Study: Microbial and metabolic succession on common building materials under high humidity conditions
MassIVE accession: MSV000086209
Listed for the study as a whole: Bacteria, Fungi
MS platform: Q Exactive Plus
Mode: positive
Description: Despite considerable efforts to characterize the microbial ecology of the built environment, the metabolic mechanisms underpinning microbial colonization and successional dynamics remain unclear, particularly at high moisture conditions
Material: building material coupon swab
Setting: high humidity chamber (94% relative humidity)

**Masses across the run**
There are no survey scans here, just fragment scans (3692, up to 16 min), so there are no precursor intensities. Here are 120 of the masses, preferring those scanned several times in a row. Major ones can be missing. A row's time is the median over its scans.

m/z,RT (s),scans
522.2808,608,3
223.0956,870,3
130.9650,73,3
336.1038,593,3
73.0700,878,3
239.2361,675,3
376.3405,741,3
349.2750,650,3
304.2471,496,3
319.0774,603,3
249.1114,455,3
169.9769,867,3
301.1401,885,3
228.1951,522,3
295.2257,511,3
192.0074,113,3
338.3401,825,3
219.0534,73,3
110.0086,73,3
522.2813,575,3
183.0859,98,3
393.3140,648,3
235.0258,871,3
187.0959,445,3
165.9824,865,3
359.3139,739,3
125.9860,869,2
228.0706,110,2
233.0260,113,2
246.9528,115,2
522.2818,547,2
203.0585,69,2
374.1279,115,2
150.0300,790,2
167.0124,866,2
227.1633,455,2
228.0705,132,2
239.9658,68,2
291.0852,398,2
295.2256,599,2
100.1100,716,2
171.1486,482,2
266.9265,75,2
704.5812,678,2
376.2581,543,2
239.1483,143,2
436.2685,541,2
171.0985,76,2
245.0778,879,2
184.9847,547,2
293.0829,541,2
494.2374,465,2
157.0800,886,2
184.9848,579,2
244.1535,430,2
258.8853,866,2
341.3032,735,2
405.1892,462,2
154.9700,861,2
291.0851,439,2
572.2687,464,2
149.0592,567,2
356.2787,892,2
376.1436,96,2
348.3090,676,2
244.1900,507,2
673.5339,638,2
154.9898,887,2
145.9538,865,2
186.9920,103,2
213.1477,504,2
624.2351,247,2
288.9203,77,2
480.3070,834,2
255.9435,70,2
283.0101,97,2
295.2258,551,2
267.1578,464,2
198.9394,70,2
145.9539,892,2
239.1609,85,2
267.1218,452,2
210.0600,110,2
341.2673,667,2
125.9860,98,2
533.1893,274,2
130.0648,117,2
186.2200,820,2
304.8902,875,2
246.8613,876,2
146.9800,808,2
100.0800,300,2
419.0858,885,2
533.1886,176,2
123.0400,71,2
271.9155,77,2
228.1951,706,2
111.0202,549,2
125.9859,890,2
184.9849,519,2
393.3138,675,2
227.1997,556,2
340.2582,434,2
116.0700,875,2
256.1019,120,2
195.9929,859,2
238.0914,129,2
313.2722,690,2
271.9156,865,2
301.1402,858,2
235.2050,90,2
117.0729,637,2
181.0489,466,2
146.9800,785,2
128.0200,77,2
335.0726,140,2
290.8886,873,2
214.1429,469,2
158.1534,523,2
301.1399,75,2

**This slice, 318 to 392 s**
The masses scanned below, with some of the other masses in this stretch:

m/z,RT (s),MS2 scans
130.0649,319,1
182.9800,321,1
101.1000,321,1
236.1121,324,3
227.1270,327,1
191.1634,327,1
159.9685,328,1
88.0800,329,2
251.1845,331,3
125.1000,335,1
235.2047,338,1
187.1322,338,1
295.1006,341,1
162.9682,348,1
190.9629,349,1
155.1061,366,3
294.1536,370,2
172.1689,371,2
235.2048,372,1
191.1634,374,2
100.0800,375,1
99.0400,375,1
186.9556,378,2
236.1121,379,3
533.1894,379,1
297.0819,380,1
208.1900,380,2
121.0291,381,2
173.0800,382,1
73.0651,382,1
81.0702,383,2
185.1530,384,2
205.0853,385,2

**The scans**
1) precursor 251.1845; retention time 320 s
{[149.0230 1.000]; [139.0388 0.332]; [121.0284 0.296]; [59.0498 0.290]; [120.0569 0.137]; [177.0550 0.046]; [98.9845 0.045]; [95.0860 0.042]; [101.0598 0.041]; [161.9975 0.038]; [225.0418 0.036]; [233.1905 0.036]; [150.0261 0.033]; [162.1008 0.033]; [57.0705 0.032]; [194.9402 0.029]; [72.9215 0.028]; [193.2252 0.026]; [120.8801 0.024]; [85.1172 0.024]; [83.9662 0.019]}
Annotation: Tentative composition C12H27O5+. The call may need more than this one scan. Some main peaks are unassigned, so the spectrum may be mixed.

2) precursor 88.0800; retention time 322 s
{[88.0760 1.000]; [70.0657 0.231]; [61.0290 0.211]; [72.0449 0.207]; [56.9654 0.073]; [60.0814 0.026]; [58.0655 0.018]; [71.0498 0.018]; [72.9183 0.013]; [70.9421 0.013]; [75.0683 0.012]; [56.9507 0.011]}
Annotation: Unassigned.

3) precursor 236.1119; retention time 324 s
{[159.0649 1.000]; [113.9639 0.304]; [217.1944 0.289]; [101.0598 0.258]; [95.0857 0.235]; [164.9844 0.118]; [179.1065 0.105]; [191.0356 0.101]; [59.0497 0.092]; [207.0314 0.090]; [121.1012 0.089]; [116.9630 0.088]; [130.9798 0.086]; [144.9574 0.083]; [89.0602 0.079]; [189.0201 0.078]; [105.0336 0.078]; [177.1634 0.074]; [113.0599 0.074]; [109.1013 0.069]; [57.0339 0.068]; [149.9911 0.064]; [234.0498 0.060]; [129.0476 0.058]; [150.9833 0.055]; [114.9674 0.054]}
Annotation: Tentatively triacetin, CC(=O)OCC(COC(C)=O)OC(C)=O (C9H14O6, [M+NH4]+). (p = 0.52).
Chance of each structure for C9H14O6 [M+NH4]+:
triacetin, CC(=O)OCC(COC(C)=O)OC(C)=O: 0.52
1,1-diacetyloxypropan-2-yl acetate, CC(=O)OC(C)C(OC(C)=O)OC(C)=O: 0.15
other: 0.33
Peaks:
57.0339 = C3H5O+
59.0497 = C3H7O+
89.0602 = C4H9O2+
95.0857 = C7H11+
101.0598 = C5H9O2+
105.0336 = C7H5O+
109.1013 = C8H13+
113.0599 = C6H9O2+
159.0649 = C7H11O4+

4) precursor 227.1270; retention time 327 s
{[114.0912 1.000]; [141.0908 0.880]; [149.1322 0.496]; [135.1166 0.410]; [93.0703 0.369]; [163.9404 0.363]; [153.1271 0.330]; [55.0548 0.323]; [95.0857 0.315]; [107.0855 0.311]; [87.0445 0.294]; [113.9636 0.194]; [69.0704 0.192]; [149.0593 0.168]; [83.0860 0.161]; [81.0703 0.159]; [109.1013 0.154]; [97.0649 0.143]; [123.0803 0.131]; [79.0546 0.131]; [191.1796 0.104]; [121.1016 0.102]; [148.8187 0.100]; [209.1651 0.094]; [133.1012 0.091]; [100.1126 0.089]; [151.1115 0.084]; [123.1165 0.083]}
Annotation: Ion C12H19O4+, likely [M+H]+ of C12H18O4; structure open. (p = 0.94).
Peaks:
55.0548 = C4H7+
69.0704 = C5H9+
79.0546 = C6H7+
81.0703 = C6H9+
83.0860 = C6H11+
87.0445 = C4H7O2+
93.0703 = C7H9+
95.0857 = C7H11+
97.0649 = C6H9O+
107.0855 = C8H11+
109.1013 = C8H13+
121.1016 = C9H13+
123.0803 = C8H11O+
123.1165 = C9H15+
133.1012 = C10H13+
135.1166 = C10H15+
141.0908 = C8H13O2+
149.0593 = C9H9O2+
149.1322 = C11H17+
151.1115 = C10H15O+
153.1271 = C10H17O+

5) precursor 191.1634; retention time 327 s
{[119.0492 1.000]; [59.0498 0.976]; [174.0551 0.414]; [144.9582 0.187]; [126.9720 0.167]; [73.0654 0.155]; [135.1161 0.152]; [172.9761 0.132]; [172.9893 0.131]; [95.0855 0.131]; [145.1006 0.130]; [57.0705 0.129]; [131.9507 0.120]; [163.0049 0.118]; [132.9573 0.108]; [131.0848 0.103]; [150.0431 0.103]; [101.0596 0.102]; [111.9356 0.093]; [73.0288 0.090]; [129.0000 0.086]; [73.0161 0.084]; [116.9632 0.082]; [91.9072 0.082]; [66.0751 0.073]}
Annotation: Ion C10H23O3+, likely [M+H]+ of C10H22O3; structure open. Some main peaks are unassigned, so the spectrum may be mixed.

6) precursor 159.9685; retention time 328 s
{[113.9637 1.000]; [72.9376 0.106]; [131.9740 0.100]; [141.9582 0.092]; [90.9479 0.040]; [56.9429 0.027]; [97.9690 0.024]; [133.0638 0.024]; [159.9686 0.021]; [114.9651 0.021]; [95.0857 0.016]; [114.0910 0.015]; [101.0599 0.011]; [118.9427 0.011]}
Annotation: Reads as inorganic or metal-containing ion. (p = 0.80)

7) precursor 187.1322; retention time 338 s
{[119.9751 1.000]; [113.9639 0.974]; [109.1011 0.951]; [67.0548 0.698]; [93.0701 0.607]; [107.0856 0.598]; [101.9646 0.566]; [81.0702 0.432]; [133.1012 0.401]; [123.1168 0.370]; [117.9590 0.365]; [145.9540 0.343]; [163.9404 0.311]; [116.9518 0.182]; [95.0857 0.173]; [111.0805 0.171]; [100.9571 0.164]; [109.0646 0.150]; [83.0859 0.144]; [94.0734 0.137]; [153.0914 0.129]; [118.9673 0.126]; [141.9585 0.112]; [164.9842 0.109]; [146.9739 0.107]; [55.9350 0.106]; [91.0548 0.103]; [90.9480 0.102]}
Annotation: Ion C10H19O3+, likely [M+H]+ of C10H18O3; structure open. (p = 0.90).
Peaks:
67.0548 = C5H7+
81.0702 = C6H9+
83.0859 = C6H11+
91.0548 = C7H7+
93.0701 = C7H9+
95.0857 = C7H11+
107.0856 = C8H11+
109.0646 = C7H9O+
109.1011 = C8H13+
111.0805 = C7H11O+
123.1168 = C9H15+
133.1012 = C10H13+
153.0914 = C9H13O2+

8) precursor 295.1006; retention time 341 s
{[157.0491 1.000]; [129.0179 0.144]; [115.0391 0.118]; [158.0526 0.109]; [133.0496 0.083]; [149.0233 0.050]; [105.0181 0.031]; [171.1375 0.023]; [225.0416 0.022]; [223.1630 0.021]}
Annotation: Tentative composition C11H19O9+. (p = 0.57).
Peaks:
115.0391 = C5H7O3+
129.0179 = C5H5O4+
133.0496 = C5H9O4+
149.0233 = C8H5O3+
157.0491 = C7H9O4+

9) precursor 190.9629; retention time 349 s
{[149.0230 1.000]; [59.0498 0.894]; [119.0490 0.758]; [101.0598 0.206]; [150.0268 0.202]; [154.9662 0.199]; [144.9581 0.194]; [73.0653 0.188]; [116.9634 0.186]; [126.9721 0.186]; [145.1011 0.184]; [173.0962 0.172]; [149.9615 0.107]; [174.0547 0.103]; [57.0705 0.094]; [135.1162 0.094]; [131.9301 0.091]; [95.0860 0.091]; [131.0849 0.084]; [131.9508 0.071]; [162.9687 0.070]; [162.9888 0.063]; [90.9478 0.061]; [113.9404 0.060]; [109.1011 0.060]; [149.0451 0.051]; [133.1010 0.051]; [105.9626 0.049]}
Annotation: Precursor loses CH2O2 to 144.9581, C2H2O3 to 116.9634.

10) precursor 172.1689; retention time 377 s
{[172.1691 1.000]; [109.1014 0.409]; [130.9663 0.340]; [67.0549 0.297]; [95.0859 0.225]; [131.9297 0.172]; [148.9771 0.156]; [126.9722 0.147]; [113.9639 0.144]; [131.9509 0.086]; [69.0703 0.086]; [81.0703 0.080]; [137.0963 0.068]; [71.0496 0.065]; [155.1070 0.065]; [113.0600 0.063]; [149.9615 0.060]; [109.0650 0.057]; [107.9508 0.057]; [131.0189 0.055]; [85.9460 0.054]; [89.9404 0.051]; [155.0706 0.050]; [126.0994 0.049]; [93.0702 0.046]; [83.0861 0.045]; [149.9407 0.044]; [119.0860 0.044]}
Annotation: Tentative composition C10H22NO+.

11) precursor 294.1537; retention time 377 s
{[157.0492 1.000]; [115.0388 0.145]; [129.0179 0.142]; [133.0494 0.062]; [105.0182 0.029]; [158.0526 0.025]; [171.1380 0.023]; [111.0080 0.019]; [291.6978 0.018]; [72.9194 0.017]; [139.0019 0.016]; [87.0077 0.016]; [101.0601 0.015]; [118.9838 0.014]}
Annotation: Likely Triethyl citrate, CCOC(=O)CC(O)(CC(=O)OCC)C(=O)OCC (C12H20O7, [M+NH4]+). (p = 0.88). Likely class: Carboxylic acids and derivatives.
Chance of each structure for C12H20O7 [M+NH4]+:
Triethyl citrate, CCOC(=O)CC(O)(CC(=O)OCC)C(=O)OCC: 0.88
other: 0.12
Peaks:
115.0388 = C5H7O3+
129.0179 = C5H5O4+
133.0494 = C5H9O4+
157.0492 = C7H9O4+

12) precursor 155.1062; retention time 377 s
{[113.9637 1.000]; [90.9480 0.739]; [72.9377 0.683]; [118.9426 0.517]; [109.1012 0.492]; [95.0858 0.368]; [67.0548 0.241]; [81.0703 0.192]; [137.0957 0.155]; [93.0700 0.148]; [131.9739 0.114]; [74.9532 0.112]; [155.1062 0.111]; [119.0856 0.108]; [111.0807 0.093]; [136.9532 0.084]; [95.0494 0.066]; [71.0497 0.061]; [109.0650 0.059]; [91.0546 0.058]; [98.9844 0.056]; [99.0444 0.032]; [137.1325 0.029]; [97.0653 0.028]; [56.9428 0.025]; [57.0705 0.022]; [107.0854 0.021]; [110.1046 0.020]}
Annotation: Ion C9H15O2+, likely [M+H]+ of C9H14O2; structure open. Some main peaks are unassigned, so the spectrum may be mixed.

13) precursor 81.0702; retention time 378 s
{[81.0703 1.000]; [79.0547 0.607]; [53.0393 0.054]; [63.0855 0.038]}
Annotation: Ion formula C6H9+; adduct and structure open. This scan alone may not settle the call.

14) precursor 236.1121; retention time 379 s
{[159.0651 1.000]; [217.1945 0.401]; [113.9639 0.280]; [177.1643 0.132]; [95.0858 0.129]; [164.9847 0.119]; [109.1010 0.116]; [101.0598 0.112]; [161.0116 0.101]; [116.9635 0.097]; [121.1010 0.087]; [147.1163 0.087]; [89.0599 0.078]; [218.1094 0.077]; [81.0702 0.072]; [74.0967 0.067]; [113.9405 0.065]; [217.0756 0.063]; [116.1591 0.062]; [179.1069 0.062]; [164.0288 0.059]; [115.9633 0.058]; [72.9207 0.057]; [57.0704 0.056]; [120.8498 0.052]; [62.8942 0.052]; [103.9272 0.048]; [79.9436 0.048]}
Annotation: Tentatively triacetin, CC(=O)OCC(COC(C)=O)OC(C)=O (C9H14O6, [M+NH4]+). (p = 0.51).
Chance of each structure for C9H14O6 [M+NH4]+:
triacetin, CC(=O)OCC(COC(C)=O)OC(C)=O: 0.51
1,1-diacetyloxypropan-2-yl acetate, CC(=O)OC(C)C(OC(C)=O)OC(C)=O: 0.15
other: 0.34
Peaks:
57.0704 = C4H9+
81.0702 = C6H9+
89.0599 = C4H9O2+
95.0858 = C7H11+
101.0598 = C5H9O2+
109.1010 = C8H13+
159.0651 = C7H11O4+

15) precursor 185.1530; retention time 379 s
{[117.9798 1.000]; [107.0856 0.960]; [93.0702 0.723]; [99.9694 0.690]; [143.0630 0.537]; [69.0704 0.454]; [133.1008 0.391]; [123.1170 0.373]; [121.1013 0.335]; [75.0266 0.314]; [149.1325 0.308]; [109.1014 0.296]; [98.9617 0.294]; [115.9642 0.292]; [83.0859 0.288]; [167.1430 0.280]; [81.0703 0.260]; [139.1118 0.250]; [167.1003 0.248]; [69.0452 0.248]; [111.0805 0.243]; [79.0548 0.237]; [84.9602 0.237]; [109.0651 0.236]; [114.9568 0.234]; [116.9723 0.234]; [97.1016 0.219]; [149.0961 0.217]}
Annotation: Ion C11H21O2+, likely [M+H]+ of C11H20O2; structure open. (p = 0.96).
Peaks:
69.0704 = C5H9+
79.0548 = C6H7+
81.0703 = C6H9+
83.0859 = C6H11+
93.0702 = C7H9+
97.1016 = C7H13+
107.0856 = C8H11+
109.1014 = C8H13+
111.0805 = C7H11O+
121.1013 = C9H13+
123.1170 = C9H15+
133.1008 = C10H13+
139.1118 = C9H15O+
149.1325 = C11H17+
167.1430 = C11H19O+

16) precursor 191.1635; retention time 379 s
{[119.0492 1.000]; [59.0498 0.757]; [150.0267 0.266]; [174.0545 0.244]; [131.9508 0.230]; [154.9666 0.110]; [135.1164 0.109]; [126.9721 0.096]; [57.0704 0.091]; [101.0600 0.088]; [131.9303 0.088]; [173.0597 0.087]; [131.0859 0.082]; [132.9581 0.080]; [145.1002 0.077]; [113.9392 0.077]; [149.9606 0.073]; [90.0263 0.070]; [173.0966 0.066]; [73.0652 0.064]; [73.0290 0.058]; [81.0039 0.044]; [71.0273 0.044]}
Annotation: Ion C10H23O3+, likely [M+H]+ of C10H22O3; structure open. Some main peaks are unassigned, so the spectrum may be mixed.

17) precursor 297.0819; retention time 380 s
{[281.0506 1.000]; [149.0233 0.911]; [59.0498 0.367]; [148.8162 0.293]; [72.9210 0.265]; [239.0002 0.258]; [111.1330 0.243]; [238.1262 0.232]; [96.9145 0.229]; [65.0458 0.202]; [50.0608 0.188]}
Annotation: Reads as siloxane background ion. This scan alone may not settle the call. (p = 0.93)

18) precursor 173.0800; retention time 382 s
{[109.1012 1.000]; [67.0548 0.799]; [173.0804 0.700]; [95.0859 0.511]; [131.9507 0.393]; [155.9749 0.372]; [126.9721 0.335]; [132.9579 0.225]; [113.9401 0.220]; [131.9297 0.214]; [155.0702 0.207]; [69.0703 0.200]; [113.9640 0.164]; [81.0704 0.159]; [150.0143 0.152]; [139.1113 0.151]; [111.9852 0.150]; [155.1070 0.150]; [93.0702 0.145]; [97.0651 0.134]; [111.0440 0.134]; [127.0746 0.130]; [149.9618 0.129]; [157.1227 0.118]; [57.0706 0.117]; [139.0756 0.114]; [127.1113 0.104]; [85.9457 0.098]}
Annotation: Tentative composition C8H13O4+.

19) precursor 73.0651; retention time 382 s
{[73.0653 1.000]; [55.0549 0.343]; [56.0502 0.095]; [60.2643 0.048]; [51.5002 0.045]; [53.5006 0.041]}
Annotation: Ion C4H9O+, likely [M+H]+ of C4H8O; structure open. (p = 0.95). Likely class: Organooxygen compounds.
Chance of each structure for C4H8O [M+H]+:
2-methylpropanal, CC(C)C=O: 0.24
Butanone, CCC(C)=O: 0.16
Butanal, CCCC=O: 0.14
other: 0.46
Peaks:
55.0549 = C4H7+
73.0653 = precursor

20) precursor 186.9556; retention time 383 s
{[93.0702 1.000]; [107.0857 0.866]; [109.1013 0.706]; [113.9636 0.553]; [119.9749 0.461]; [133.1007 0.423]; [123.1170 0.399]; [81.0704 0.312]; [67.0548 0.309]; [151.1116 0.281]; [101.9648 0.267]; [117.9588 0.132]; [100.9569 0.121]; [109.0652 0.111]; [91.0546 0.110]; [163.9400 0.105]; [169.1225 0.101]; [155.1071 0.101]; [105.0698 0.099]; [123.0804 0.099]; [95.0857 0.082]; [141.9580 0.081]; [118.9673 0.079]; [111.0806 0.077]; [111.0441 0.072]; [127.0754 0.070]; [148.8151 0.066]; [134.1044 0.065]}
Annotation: Reads as inorganic or metal-containing ion. (p = 0.80)

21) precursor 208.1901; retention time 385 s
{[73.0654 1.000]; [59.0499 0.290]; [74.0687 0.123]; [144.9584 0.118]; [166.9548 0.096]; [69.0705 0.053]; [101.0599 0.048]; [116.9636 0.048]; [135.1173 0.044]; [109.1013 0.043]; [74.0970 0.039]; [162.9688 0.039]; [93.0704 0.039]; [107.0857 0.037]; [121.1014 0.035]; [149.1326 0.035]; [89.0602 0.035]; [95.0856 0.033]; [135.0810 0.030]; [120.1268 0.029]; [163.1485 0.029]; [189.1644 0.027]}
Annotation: Ion C10H26NO3+, likely [M+NH4]+ of C10H22O3; structure open. (p = 0.88). Likely class: Organooxygen compounds.
Peaks:
59.0499 = C3H7O+
69.0705 = C5H9+
73.0654 = C4H9O+
101.0599 = C5H9O2+
109.1013 = C8H13+

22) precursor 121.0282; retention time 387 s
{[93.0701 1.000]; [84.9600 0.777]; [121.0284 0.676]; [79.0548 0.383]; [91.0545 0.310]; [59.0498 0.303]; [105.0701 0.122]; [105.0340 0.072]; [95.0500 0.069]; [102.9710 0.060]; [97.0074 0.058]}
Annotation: Tentative composition C7H5O2+. This scan alone may not settle the call. Some main peaks are unassigned, so the spectrum may be mixed.

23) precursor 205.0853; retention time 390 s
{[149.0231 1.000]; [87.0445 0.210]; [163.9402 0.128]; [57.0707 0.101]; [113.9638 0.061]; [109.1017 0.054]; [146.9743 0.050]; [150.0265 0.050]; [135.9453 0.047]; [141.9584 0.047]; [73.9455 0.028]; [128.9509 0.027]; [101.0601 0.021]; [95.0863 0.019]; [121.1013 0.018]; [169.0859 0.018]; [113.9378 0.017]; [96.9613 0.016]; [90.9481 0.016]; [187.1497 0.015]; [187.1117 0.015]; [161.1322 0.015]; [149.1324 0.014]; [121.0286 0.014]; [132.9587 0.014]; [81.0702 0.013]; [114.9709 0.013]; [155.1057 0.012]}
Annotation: Tentatively Monobutyl phthalate, CCCCOC(=O)c1ccccc1C(=O)O (C12H14O4, [M+H-H2O]+). (p = 0.64).
Chance of each structure for C12H14O4 [M+H-H2O]+:
Monobutyl phthalate, CCCCOC(=O)c1ccccc1C(=O)O: 0.64
other: 0.36
Peaks:
57.0707 = C4H9+
87.0445 = C4H7O2+
149.0231 = C8H5O3+

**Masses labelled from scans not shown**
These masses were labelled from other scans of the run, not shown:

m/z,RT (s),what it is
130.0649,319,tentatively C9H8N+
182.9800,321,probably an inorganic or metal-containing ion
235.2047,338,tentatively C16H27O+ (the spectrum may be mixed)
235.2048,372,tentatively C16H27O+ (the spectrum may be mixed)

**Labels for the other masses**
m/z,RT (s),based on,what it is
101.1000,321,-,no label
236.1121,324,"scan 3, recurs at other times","tentatively triacetin, C9H14O6 [M+NH4]+ (perhaps background, or a peak's tail)"
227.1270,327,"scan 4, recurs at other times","probably C12H18O4 [M+H]+ (perhaps background, or a peak's tail)"
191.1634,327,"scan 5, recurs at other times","probably C10H22O3 [M+H]+ (the spectrum may be mixed) (perhaps background, or a peak's tail)"
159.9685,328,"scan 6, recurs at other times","probably an inorganic or metal-containing ion (perhaps background, or a peak's tail)"
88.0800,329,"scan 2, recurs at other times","no label (perhaps background, or a peak's tail)"
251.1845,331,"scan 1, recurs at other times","tentatively C12H27O5+ (the spectrum may be mixed) (perhaps background, or a peak's tail)"
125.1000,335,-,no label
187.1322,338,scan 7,probably C10H18O3 [M+H]+
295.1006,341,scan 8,tentatively C11H19O9+
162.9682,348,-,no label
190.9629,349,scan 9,no label
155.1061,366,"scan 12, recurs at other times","probably C9H14O2 [M+H]+ (the spectrum may be mixed) (perhaps background, or a peak's tail)"
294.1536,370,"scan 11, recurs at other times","likely Triethyl citrate, C12H20O7 [M+NH4]+, usually a lab contaminant (perhaps background, or a peak's tail)"
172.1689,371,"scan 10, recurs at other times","tentatively C10H22NO+ (perhaps background, or a peak's tail)"
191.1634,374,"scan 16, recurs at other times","probably C10H22O3 [M+H]+ (the spectrum may be mixed) (perhaps background, or a peak's tail)"
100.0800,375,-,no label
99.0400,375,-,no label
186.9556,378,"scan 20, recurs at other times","probably an inorganic or metal-containing ion (perhaps background, or a peak's tail)"
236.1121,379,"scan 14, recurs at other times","tentatively triacetin, C9H14O6 [M+NH4]+ (perhaps background, or a peak's tail)"
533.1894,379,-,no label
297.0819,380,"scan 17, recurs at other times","probably a siloxane background ion (perhaps background, or a peak's tail)"
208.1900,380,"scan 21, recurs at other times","probably C10H22O3 [M+NH4]+ (perhaps background, or a peak's tail)"
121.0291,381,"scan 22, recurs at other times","tentatively C7H5O2+ (the spectrum may be mixed) (perhaps background, or a peak's tail)"
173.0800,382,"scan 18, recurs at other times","tentatively C8H13O4+ (perhaps background, or a peak's tail)"
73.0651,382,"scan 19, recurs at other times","probably C4H8O [M+H]+ (perhaps background, or a peak's tail)"
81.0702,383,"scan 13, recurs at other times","probably C6H9+ (perhaps background, or a peak's tail)"
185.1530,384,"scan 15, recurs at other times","probably C11H20O2 [M+H]+ (perhaps background, or a peak's tail)"
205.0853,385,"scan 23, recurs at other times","tentatively Monobutyl phthalate, C12H14O4 [M+H-H2O]+, usually a lab contaminant (perhaps background, or a peak's tail)"